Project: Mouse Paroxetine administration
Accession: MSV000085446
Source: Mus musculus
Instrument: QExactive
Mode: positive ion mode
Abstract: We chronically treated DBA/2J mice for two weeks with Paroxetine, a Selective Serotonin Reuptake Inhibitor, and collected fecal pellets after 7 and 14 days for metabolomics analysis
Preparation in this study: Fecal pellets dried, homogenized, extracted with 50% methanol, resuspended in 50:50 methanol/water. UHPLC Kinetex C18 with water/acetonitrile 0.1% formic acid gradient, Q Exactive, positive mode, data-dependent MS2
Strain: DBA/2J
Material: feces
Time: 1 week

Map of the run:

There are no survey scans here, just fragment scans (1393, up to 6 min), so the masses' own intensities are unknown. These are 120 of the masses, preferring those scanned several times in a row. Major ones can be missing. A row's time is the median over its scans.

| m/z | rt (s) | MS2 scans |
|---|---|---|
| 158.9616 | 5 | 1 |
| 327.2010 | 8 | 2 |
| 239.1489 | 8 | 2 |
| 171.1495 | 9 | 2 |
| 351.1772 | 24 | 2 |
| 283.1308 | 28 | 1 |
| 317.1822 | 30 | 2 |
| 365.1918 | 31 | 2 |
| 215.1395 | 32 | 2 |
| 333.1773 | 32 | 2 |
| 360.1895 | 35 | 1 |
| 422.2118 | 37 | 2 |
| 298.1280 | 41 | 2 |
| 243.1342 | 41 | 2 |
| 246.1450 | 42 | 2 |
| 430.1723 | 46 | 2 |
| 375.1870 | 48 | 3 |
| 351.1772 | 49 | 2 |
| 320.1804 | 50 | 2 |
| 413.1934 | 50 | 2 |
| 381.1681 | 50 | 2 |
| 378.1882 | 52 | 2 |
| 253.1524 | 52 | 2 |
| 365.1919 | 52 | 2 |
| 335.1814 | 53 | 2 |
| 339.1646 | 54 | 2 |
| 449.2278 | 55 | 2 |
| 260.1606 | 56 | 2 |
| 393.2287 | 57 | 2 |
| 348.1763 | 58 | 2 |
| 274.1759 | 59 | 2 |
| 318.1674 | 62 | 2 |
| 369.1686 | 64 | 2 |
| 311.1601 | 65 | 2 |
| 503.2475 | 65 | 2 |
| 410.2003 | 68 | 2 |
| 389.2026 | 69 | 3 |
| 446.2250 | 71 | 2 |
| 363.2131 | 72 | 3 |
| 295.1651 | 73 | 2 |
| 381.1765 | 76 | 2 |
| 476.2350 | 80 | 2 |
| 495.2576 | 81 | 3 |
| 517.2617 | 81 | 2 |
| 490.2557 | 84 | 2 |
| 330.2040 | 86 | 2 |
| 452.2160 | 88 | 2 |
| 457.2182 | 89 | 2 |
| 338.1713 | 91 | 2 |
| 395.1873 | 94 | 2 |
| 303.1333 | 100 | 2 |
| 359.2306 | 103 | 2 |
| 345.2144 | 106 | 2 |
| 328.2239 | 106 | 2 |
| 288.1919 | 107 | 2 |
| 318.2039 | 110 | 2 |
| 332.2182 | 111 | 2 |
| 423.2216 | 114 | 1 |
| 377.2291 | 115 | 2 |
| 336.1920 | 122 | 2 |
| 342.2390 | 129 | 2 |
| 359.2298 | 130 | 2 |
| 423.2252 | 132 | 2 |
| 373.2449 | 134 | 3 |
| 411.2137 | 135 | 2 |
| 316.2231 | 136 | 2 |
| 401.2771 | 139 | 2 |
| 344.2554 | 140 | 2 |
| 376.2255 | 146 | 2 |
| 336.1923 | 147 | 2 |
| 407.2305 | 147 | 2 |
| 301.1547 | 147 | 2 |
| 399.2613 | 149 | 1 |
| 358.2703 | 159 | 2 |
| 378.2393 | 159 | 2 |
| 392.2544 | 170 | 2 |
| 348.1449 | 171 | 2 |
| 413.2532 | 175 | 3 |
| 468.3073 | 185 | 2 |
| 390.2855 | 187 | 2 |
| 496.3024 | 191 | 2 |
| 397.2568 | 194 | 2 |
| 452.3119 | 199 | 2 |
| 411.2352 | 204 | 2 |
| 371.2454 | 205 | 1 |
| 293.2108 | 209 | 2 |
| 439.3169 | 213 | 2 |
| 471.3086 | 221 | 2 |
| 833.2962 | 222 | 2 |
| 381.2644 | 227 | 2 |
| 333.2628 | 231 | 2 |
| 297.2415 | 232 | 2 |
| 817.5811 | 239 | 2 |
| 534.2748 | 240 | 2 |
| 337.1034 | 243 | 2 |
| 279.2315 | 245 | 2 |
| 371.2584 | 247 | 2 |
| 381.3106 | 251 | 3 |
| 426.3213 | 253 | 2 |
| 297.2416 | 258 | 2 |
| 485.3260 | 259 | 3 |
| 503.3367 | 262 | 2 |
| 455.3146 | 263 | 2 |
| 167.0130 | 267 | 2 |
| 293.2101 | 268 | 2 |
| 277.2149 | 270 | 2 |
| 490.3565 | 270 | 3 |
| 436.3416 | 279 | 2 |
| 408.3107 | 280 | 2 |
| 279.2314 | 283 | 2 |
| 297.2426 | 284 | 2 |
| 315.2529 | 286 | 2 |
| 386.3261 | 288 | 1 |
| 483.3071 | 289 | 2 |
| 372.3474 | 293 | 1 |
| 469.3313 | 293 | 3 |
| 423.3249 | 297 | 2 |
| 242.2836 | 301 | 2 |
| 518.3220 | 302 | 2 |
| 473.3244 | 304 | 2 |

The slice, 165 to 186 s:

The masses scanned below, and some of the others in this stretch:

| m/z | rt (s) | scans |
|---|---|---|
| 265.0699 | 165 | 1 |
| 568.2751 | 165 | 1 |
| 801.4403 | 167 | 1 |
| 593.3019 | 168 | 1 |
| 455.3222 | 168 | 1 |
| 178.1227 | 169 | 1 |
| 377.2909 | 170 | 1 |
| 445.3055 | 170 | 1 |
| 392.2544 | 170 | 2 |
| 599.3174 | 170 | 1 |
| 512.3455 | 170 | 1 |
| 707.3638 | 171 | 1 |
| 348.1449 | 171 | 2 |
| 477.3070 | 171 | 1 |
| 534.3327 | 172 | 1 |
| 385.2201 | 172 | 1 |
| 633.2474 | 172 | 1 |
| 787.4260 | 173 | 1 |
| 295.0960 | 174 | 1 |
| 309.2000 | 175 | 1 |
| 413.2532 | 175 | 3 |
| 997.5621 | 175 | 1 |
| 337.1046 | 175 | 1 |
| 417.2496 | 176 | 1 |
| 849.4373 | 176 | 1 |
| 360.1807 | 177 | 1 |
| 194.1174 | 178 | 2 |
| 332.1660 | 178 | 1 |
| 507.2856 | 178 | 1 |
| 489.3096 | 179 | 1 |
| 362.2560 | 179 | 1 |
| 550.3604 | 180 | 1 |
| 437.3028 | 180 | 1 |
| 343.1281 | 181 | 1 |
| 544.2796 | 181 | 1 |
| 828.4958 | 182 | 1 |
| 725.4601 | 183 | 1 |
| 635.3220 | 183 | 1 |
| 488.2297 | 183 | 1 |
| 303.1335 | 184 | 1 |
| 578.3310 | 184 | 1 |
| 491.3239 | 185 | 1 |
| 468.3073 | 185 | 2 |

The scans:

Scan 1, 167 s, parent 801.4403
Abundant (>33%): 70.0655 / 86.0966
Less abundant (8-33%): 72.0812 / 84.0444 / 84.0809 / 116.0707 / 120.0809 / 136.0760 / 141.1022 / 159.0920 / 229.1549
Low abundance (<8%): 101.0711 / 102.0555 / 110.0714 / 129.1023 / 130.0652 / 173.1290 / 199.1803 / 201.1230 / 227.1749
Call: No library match. No formula scored well. Small ions: 159.0920 C10H11N2+, 136.0760 C8H10NO+, 130.0652 C9H8N+, 116.0707 C5H10NO2+, 101.0711 C4H9N2O+, 86.0966 C5H12N+, 84.0809 C5H10N+, 84.0444 C4H6NO+, 72.0812 C4H10N+, 70.0655 C4H8N+. Commonly read as 86.0966 (leucine or isoleucine immonium), 70.0655 (proline immonium), though other structures fit.

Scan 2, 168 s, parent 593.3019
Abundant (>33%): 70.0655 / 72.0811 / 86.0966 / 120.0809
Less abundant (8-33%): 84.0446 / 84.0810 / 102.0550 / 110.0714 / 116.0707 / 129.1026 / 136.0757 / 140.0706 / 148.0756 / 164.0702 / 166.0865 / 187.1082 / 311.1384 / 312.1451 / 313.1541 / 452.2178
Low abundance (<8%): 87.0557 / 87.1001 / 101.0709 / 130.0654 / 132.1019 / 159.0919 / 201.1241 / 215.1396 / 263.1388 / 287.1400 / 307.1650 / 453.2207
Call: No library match. No formula scored well. Small ions: 159.0919 C10H11N2+, 130.0654 C9H8N+, 116.0707 C5H10NO2+, 102.0550 C4H8NO2+, 101.0709 C4H9N2O+, 87.0557 C3H7N2O+, 86.0966 C5H12N+, 84.0810 C5H10N+, 84.0446 C4H6NO+, 72.0811 C4H10N+, 70.0655 C4H8N+. Commonly read as 86.0966 (leucine or isoleucine immonium), 84.0810 (lysine or pipecolate immonium), 70.0655 (proline immonium), though other structures fit.

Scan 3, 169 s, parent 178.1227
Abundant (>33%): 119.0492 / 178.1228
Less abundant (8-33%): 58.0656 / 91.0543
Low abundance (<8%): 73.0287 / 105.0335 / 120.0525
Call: The ion is C11H16NO+. Likely class: Benzene and substituted derivatives.
Ranked candidates for C11H16NO [M]+:
(3-formylphenyl)methyl-trimethylazanium, C[N+](C)(C)Cc1cccc(C=O)c1, p=34%
(2-formylphenyl)methyl-trimethylazanium, C[N+](C)(C)Cc1ccccc1C=O, p=27%
trimethyl(phenacyl)azanium, C[N+](C)(C)CC(=O)c1ccccc1, p=16%
(4-formylphenyl)methyl-trimethylazanium, C[N+](C)(C)Cc1ccc(C=O)cc1, p=4%
none of these, p=19%
Peaks:
m/z 58.0656 C3H8N+ (C8H8O lost)
m/z 91.0543 C7H7+ (C4H9NO lost)
m/z 105.0335 C7H5O+ (C4H11N lost)
m/z 119.0492 C8H7O+ (C3H9N lost)
m/z 178.1228 C11H16NO+ precursor

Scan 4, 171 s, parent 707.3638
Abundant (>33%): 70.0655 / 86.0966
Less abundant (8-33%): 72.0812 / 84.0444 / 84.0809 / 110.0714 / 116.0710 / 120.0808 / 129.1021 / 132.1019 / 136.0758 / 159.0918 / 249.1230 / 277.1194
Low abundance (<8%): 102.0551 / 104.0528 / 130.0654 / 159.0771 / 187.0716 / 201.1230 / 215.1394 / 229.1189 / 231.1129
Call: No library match. No formula scored well. Small ions: 159.0918 C10H11N2+, 130.0654 C9H8N+, 116.0710 C5H10NO2+, 102.0551 C4H8NO2+, 86.0966 C5H12N+, 84.0809 C5H10N+, 84.0444 C4H6NO+, 72.0812 C4H10N+, 70.0655 C4H8N+. Commonly read as 86.0966 (leucine or isoleucine immonium), 70.0655 (proline immonium), though other structures fit.

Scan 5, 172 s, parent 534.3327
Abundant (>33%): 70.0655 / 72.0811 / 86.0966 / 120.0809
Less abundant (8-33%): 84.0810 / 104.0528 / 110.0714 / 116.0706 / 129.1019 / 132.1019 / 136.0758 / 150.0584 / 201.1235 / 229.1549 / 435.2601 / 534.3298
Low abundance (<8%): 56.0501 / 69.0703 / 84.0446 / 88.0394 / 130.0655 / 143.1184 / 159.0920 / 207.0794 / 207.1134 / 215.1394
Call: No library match. Formula candidates: C32H44N3O4+, score 0.13. Small ions: 159.0920 C10H11N2+, 143.1184 C7H15N2O+, 116.0706 C5H10NO2+, 86.0966 C5H12N+, 84.0810 C5H10N+, 84.0446 C4H6NO+, 72.0811 C4H10N+, 70.0655 C4H8N+, 56.0501 C3H6N+. Commonly read as 86.0966 (leucine or isoleucine immonium), 84.0810 (lysine or pipecolate immonium), 70.0655 (proline immonium), though other structures fit.

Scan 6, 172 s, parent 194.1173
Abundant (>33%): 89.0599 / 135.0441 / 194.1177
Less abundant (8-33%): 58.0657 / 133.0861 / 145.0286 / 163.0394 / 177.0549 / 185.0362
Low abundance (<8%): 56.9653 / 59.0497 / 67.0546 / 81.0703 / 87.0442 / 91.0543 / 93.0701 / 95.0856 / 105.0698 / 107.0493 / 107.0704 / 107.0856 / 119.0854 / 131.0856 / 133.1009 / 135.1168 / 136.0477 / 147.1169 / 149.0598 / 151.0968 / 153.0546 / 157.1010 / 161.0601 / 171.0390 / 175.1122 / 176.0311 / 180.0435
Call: The ion is C11H16NO2+.
Ranked candidates for C11H16NO2 [M]+:
(4-carboxyphenyl)methyl-trimethylazanium, C[N+](C)(C)Cc1ccc(C(=O)O)cc1, p=15%
none of these, p=85%
Peaks:
m/z 58.0657 C3H8N+ (C8H8O2 lost)
m/z 59.0497 C3H7O+ (C8H9NO lost)
m/z 67.0546 C5H7+ (C6H9NO2 lost)
m/z 81.0703 C6H9+ (C5H7NO2 lost)
m/z 87.0442 C4H7O2+ (C7H9N lost)
m/z 91.0543 C7H7+ (C4H9NO2 lost)
m/z 93.0701 C7H9+ (C4H7NO2 lost)
m/z 95.0856 C7H11+ (C4H5NO2 lost)
m/z 105.0698 C8H9+ (C3H7NO2 lost)
m/z 107.0493 C7H7O+ (C4H9NO lost)
m/z 107.0856 C8H11+ (C3H5NO2 lost)
m/z 119.0854 C9H11+ (C2H5NO2 lost)
m/z 131.0856 C10H11+ (CH5NO2 lost)
m/z 133.1009 C10H13+ (CH3NO2 lost)
m/z 135.0441 C8H7O2+ (C3H9N lost)
m/z 135.1168 C10H15+ (CHNO2 lost)
m/z 149.0598 C9H9O2+ (C2H7N lost)
m/z 194.1177 C11H16NO2+ precursor

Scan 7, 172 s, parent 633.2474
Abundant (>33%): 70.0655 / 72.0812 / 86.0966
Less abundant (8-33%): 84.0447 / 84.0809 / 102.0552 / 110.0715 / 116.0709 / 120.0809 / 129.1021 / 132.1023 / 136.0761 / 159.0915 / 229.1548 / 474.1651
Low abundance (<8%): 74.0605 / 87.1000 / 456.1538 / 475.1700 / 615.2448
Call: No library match. No formula scored well. Small ions: 159.0915 C10H11N2+, 136.0761 C8H10NO+, 132.1023 C6H14NO2+, 116.0709 C5H10NO2+, 102.0552 C4H8NO2+, 86.0966 C5H12N+, 84.0809 C5H10N+, 84.0447 C4H6NO+, 74.0605 C3H8NO+, 72.0812 C4H10N+, 70.0655 C4H8N+. Commonly read as 86.0966 (leucine or isoleucine immonium), 84.0809 (lysine or pipecolate immonium), 70.0655 (proline immonium), though other structures fit.

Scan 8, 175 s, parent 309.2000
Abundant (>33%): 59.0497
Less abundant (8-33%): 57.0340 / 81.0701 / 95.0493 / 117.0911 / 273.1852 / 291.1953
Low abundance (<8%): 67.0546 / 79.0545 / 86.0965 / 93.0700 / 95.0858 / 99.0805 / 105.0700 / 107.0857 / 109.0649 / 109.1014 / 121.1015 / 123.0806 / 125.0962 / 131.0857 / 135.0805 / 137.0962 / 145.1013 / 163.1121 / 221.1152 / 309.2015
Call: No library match. Formula candidates: C17H29N2OS+, score 0.10. Small ions: 107.0857 C8H11+, 105.0700 C8H9+, 95.0858 C7H11+, 93.0700 C7H9+, 86.0965 C5H12N+, 81.0701 C6H9+, 79.0545 C6H7+, 67.0546 C5H7+, 59.0497 C3H7O+, 57.0340 C3H5O+.

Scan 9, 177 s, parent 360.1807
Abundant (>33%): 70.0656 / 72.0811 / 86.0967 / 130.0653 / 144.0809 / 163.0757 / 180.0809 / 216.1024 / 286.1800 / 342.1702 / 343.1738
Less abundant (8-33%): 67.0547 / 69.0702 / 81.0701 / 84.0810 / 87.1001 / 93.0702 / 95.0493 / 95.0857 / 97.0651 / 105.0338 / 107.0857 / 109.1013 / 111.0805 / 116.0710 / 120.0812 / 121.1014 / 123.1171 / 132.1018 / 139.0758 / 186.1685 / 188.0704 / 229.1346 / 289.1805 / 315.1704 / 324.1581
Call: Best ion formula, uncertain: C20H26NO5+.
Peaks:
m/z 67.0547 C5H7+
m/z 69.0702 C5H9+
m/z 70.0656 C4H8N+
m/z 72.0811 C4H10N+
m/z 81.0701 C6H9+
m/z 84.0810 C5H10N+
m/z 86.0967 C5H12N+
m/z 93.0702 C7H9+
m/z 95.0493 C6H7O+
m/z 95.0857 C7H11+
m/z 97.0651 C6H9O+
m/z 105.0338 C7H5O+
m/z 107.0857 C8H11+
m/z 109.1013 C8H13+
m/z 111.0805 C7H11O+
m/z 116.0710 C5H10NO2+
m/z 121.1014 C9H13+
m/z 123.1171 C9H15+
m/z 130.0653 C9H8N+
m/z 132.1018 C6H14NO2+
m/z 139.0758 C8H11O2+
m/z 144.0809 C10H10N+
m/z 163.0757 C10H11O2+ (C10H15NO3 lost)
m/z 180.0809 C13H10N+ (C7H16O5 lost)
m/z 188.0704 C11H10NO2+ (C9H16O3 lost)
m/z 216.1024 C13H14NO2+ (C7H12O3 lost)
m/z 286.1800 C18H24NO2+ (C2H2O3 lost)
m/z 289.1805 C18H25O3+ (C2HNO2 lost)
m/z 324.1581 C20H22NO3+ (2 H2O lost)
m/z 342.1702 C20H24NO4+ (H2O lost)

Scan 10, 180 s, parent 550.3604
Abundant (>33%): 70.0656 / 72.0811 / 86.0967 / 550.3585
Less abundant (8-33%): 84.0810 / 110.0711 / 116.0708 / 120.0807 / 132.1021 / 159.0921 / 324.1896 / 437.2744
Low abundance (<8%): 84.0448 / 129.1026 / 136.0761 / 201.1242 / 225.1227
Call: C26H49N5NaO6+; most likely C26H49N5O6 as [M+Na]+. No structure assigned. Likely class: Carboxylic acids and derivatives. This ion alone may not settle the call.
Peaks:
m/z 70.0656 C4H8N+
m/z 72.0811 C4H10N+
m/z 84.0448 C4H6NO+
m/z 84.0810 C5H10N+
m/z 86.0967 C5H12N+
m/z 110.0711 C5H8N3+
m/z 116.0708 C5H10NO2+
m/z 132.1021 C6H14NO2+
m/z 136.0761 C8H10NO+
m/z 159.0921 C10H11N2+
m/z 225.1227 C11H17N2O3+
m/z 550.3585 C26H49N5NaO6+ precursor

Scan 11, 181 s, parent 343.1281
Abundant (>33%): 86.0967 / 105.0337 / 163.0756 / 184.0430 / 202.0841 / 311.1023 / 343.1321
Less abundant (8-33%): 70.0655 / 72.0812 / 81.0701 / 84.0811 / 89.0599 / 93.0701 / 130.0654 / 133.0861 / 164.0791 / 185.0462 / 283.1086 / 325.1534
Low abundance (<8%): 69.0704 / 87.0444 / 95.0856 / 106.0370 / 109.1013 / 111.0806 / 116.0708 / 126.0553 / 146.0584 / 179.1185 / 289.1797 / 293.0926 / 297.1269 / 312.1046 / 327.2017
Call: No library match. No formula scored well. Mass differences fit CH4O to 311.1023. Small ions: 130.0654 C9H8N+, 126.0553 C6H8NO2+, 116.0708 C5H10NO2+, 109.1013 C8H13+, 95.0856 C7H11+, 93.0701 C7H9+, 89.0599 C4H9O2+, 87.0444 C4H7O2+, 86.0967 C5H12N+, 84.0811 C5H10N+, 81.0701 C6H9+, 72.0812 C4H10N+, 70.0655 C4H8N+, 69.0704 C5H9+. Commonly read as 130.0654 (indole methylene), 89.0599 (polyethylene glycol unit), 86.0967 (leucine or isoleucine immonium), though other structures fit.

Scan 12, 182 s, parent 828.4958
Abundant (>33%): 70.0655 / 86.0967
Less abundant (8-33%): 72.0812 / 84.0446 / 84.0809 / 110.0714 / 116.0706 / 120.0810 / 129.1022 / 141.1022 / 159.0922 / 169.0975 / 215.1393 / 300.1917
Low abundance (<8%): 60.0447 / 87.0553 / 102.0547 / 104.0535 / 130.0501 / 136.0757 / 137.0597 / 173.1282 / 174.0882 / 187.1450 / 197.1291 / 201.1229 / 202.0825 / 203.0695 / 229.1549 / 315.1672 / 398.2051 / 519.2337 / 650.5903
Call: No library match. No formula scored well. Small ions: 159.0922 C10H11N2+, 130.0501 C5H8NO3+, 116.0706 C5H10NO2+, 102.0547 C4H8NO2+, 87.0553 C3H7N2O+, 86.0967 C5H12N+, 84.0809 C5H10N+, 84.0446 C4H6NO+, 72.0812 C4H10N+, 70.0655 C4H8N+. Commonly read as 159.0922 (tryptophan immonium), 86.0967 (leucine or isoleucine immonium), 84.0809 (lysine or pipecolate immonium), though other structures fit.

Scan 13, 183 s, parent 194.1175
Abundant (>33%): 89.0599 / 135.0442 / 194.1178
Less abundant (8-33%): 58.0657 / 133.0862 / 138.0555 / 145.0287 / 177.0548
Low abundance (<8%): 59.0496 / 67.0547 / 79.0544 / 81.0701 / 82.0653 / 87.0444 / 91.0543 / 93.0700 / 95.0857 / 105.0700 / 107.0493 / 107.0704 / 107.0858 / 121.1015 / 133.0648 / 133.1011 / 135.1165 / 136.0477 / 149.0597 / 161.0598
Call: The ion is C11H16NO2+.
Ranked candidates for C11H16NO2 [M]+:
(4-carboxyphenyl)methyl-trimethylazanium, C[N+](C)(C)Cc1ccc(C(=O)O)cc1, p=15%
none of these, p=85%
Peaks:
m/z 58.0657 C3H8N+ (C8H8O2 lost)
m/z 59.0496 C3H7O+ (C8H9NO lost)
m/z 67.0547 C5H7+ (C6H9NO2 lost)
m/z 79.0544 C6H7+ (C5H9NO2 lost)
m/z 81.0701 C6H9+ (C5H7NO2 lost)
m/z 82.0653 C5H8N+ (C6H8O2 lost)
m/z 87.0444 C4H7O2+ (C7H9N lost)
m/z 91.0543 C7H7+ (C4H9NO2 lost)
m/z 93.0700 C7H9+ (C4H7NO2 lost)
m/z 95.0857 C7H11+ (C4H5NO2 lost)
m/z 105.0700 C8H9+ (C3H7NO2 lost)
m/z 107.0493 C7H7O+ (C4H9NO lost)
m/z 107.0858 C8H11+ (C3H5NO2 lost)
m/z 121.1015 C9H13+ (C2H3NO2 lost)
m/z 133.0648 C9H9O+ (C2H7NO lost)
m/z 133.1011 C10H13+ (CH3NO2 lost)
m/z 135.0442 C8H7O2+ (C3H9N lost)
m/z 135.1165 C10H15+ (CHNO2 lost)
m/z 138.0555 C7H8NO2+ (C4H8 lost)
m/z 149.0597 C9H9O2+ (C2H7N lost)
m/z 194.1178 C11H16NO2+ precursor

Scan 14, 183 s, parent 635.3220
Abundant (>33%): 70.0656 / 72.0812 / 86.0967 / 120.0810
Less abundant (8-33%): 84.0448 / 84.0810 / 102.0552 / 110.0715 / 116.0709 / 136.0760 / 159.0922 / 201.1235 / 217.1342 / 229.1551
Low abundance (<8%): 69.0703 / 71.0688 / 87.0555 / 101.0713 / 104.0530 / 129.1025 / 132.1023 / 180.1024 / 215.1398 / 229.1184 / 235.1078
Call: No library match. No formula scored well. Small ions: 159.0922 C10H11N2+, 136.0760 C8H10NO+, 116.0709 C5H10NO2+, 102.0552 C4H8NO2+, 86.0967 C5H12N+, 84.0810 C5H10N+, 84.0448 C4H6NO+, 72.0812 C4H10N+, 70.0656 C4H8N+, 69.0703 C5H9+. Commonly read as 159.0922 (tryptophan immonium), 136.0760 (tyrosine immonium), 86.0967 (leucine or isoleucine immonium), though other structures fit.

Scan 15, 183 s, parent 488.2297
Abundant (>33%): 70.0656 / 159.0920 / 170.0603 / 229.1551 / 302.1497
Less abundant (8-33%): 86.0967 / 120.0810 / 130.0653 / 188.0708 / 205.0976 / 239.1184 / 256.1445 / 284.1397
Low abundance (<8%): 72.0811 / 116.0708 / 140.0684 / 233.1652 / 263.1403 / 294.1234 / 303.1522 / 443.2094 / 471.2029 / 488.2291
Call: [M+H]+ of C27H29N5O4; probably NC(Cc1c[nH]c2ccccc12)C(=O)N1CCCC1C(=O)NC(Cc1c[nH]c2ccccc12)C(=O)O or a near isomer.
Peaks:
m/z 70.0656 C4H8N+
m/z 72.0811 C4H10N+
m/z 86.0967 C5H12N+
m/z 116.0708 C5H10NO2+
m/z 130.0653 C9H8N+
m/z 159.0920 C10H11N2+
m/z 170.0603 C11H8NO+
m/z 188.0708 C11H10NO2+
m/z 205.0976 C11H13N2O2+
m/z 229.1551 C11H21N2O3+
m/z 233.1652 C14H21N2O+
m/z 239.1184 C15H15N2O+
m/z 256.1445 C15H18N3O+
m/z 263.1403 C14H19N2O3+
m/z 284.1397 C16H18N3O2+
m/z 294.1234 C17H16N3O2+ (C10H14N2O2 lost)
m/z 302.1497 C16H20N3O3+ (C11H10N2O lost)
m/z 443.2094 C26H27N4O3+ (CH3NO lost)
m/z 471.2029 C27H27N4O4+ (NH3 lost)
m/z 488.2291 C27H30N5O4+ precursor

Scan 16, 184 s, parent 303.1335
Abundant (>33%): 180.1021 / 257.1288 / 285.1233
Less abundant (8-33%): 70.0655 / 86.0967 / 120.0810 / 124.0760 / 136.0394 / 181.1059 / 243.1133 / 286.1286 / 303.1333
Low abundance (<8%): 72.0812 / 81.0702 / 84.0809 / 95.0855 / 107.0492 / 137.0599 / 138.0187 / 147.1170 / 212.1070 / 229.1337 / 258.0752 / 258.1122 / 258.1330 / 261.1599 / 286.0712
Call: C16H19N2O4+; most likely C16H18N2O4 as [M+H]+. No structure assigned. This scan alone may not settle the call.
Peaks:
m/z 70.0655 C4H8N+
m/z 72.0812 C4H10N+
m/z 81.0702 C6H9+
m/z 84.0809 C5H10N+
m/z 86.0967 C5H12N+
m/z 95.0855 C7H11+
m/z 107.0492 C7H7O+ (C9H12N2O3 lost)
m/z 124.0760 C7H10NO+ (C9H9NO3 lost)
m/z 136.0394 C7H6NO2+ (C9H13NO2 lost)
m/z 137.0599 C8H9O2+ (C8H10N2O2 lost)
m/z 138.0187 C6H4NO3+ (C10H15NO lost)
m/z 147.1170 C11H15+ (C5H4N2O4 lost)
m/z 180.1021 C10H14NO2+ (C6H5NO2 lost)
m/z 212.1070 C14H14NO+ (C2H5NO3 lost)
m/z 229.1337 C14H17N2O+ (C2H2O3 lost)
m/z 243.1133 C14H15N2O2+ (C2H4O2 lost)
m/z 257.1288 C15H17N2O2+ (CH2O2 lost)
m/z 258.0752 C14H12NO4+ (C2H7N lost)
m/z 258.1122 C15H16NO3+ (CH3NO lost)
m/z 285.1233 C16H17N2O3+ (H2O lost)
m/z 303.1333 C16H19N2O4+ precursor

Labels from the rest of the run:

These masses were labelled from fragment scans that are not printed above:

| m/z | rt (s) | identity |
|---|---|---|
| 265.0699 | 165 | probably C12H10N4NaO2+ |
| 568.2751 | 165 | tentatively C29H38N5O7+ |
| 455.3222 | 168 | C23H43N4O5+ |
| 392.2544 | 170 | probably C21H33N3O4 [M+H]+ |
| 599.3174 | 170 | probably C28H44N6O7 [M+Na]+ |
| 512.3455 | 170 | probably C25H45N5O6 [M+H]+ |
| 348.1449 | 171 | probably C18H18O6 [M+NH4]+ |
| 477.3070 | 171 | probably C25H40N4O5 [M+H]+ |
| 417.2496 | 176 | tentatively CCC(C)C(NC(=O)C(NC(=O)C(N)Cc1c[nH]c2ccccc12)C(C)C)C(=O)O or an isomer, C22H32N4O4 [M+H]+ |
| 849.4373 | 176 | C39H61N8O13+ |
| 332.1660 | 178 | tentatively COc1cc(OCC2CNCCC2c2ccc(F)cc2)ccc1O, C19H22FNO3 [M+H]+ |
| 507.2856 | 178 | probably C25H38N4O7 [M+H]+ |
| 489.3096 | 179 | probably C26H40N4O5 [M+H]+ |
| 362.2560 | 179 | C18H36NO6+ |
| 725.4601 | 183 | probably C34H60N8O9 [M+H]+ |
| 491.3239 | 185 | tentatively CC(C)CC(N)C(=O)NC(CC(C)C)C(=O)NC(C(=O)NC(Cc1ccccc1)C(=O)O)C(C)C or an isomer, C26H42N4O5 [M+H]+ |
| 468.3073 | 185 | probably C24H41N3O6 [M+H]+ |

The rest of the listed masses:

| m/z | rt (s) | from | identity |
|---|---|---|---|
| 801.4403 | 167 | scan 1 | unassigned |
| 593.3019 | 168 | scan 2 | unassigned |
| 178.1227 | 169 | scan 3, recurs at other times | C11H16NO+ (perhaps background, or a peak's tail) |
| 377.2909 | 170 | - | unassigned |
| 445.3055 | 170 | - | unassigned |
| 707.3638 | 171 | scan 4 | unassigned |
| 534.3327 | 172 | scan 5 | unassigned |
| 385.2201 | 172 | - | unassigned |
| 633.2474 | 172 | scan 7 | unassigned |
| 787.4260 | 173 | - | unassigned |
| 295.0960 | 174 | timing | probably [M+H-2H2O]+ of the molecule that gives 348.1449 (C18H18O6) |
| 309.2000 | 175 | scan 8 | unassigned |
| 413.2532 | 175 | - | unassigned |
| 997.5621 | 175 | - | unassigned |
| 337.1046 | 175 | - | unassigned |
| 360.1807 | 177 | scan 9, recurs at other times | tentatively C20H26NO5+ (perhaps background, or a peak's tail) |
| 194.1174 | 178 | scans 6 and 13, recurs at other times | C11H16NO2+ (perhaps background, or a peak's tail) |
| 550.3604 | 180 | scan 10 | probably C26H49N5O6 [M+Na]+ |
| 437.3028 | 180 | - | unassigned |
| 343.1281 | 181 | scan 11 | unassigned |
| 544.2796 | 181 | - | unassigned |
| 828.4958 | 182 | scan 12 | unassigned |
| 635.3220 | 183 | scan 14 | unassigned |
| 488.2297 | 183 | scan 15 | likely NC(Cc1c[nH]c2ccccc12)C(=O)N1CCCC1C(=O)NC(Cc1c[nH]c2ccccc12)C(=O)O or an isomer, C27H29N5O4 [M+H]+ |
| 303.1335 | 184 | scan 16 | probably C16H18N2O4 [M+H]+ |
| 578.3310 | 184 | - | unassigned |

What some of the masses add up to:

- At 171 s, 2 masses probably come from one molecule, C18H18O6: 348.1449 [M+NH4]+ and 295.0960 [M+H-2H2O]+.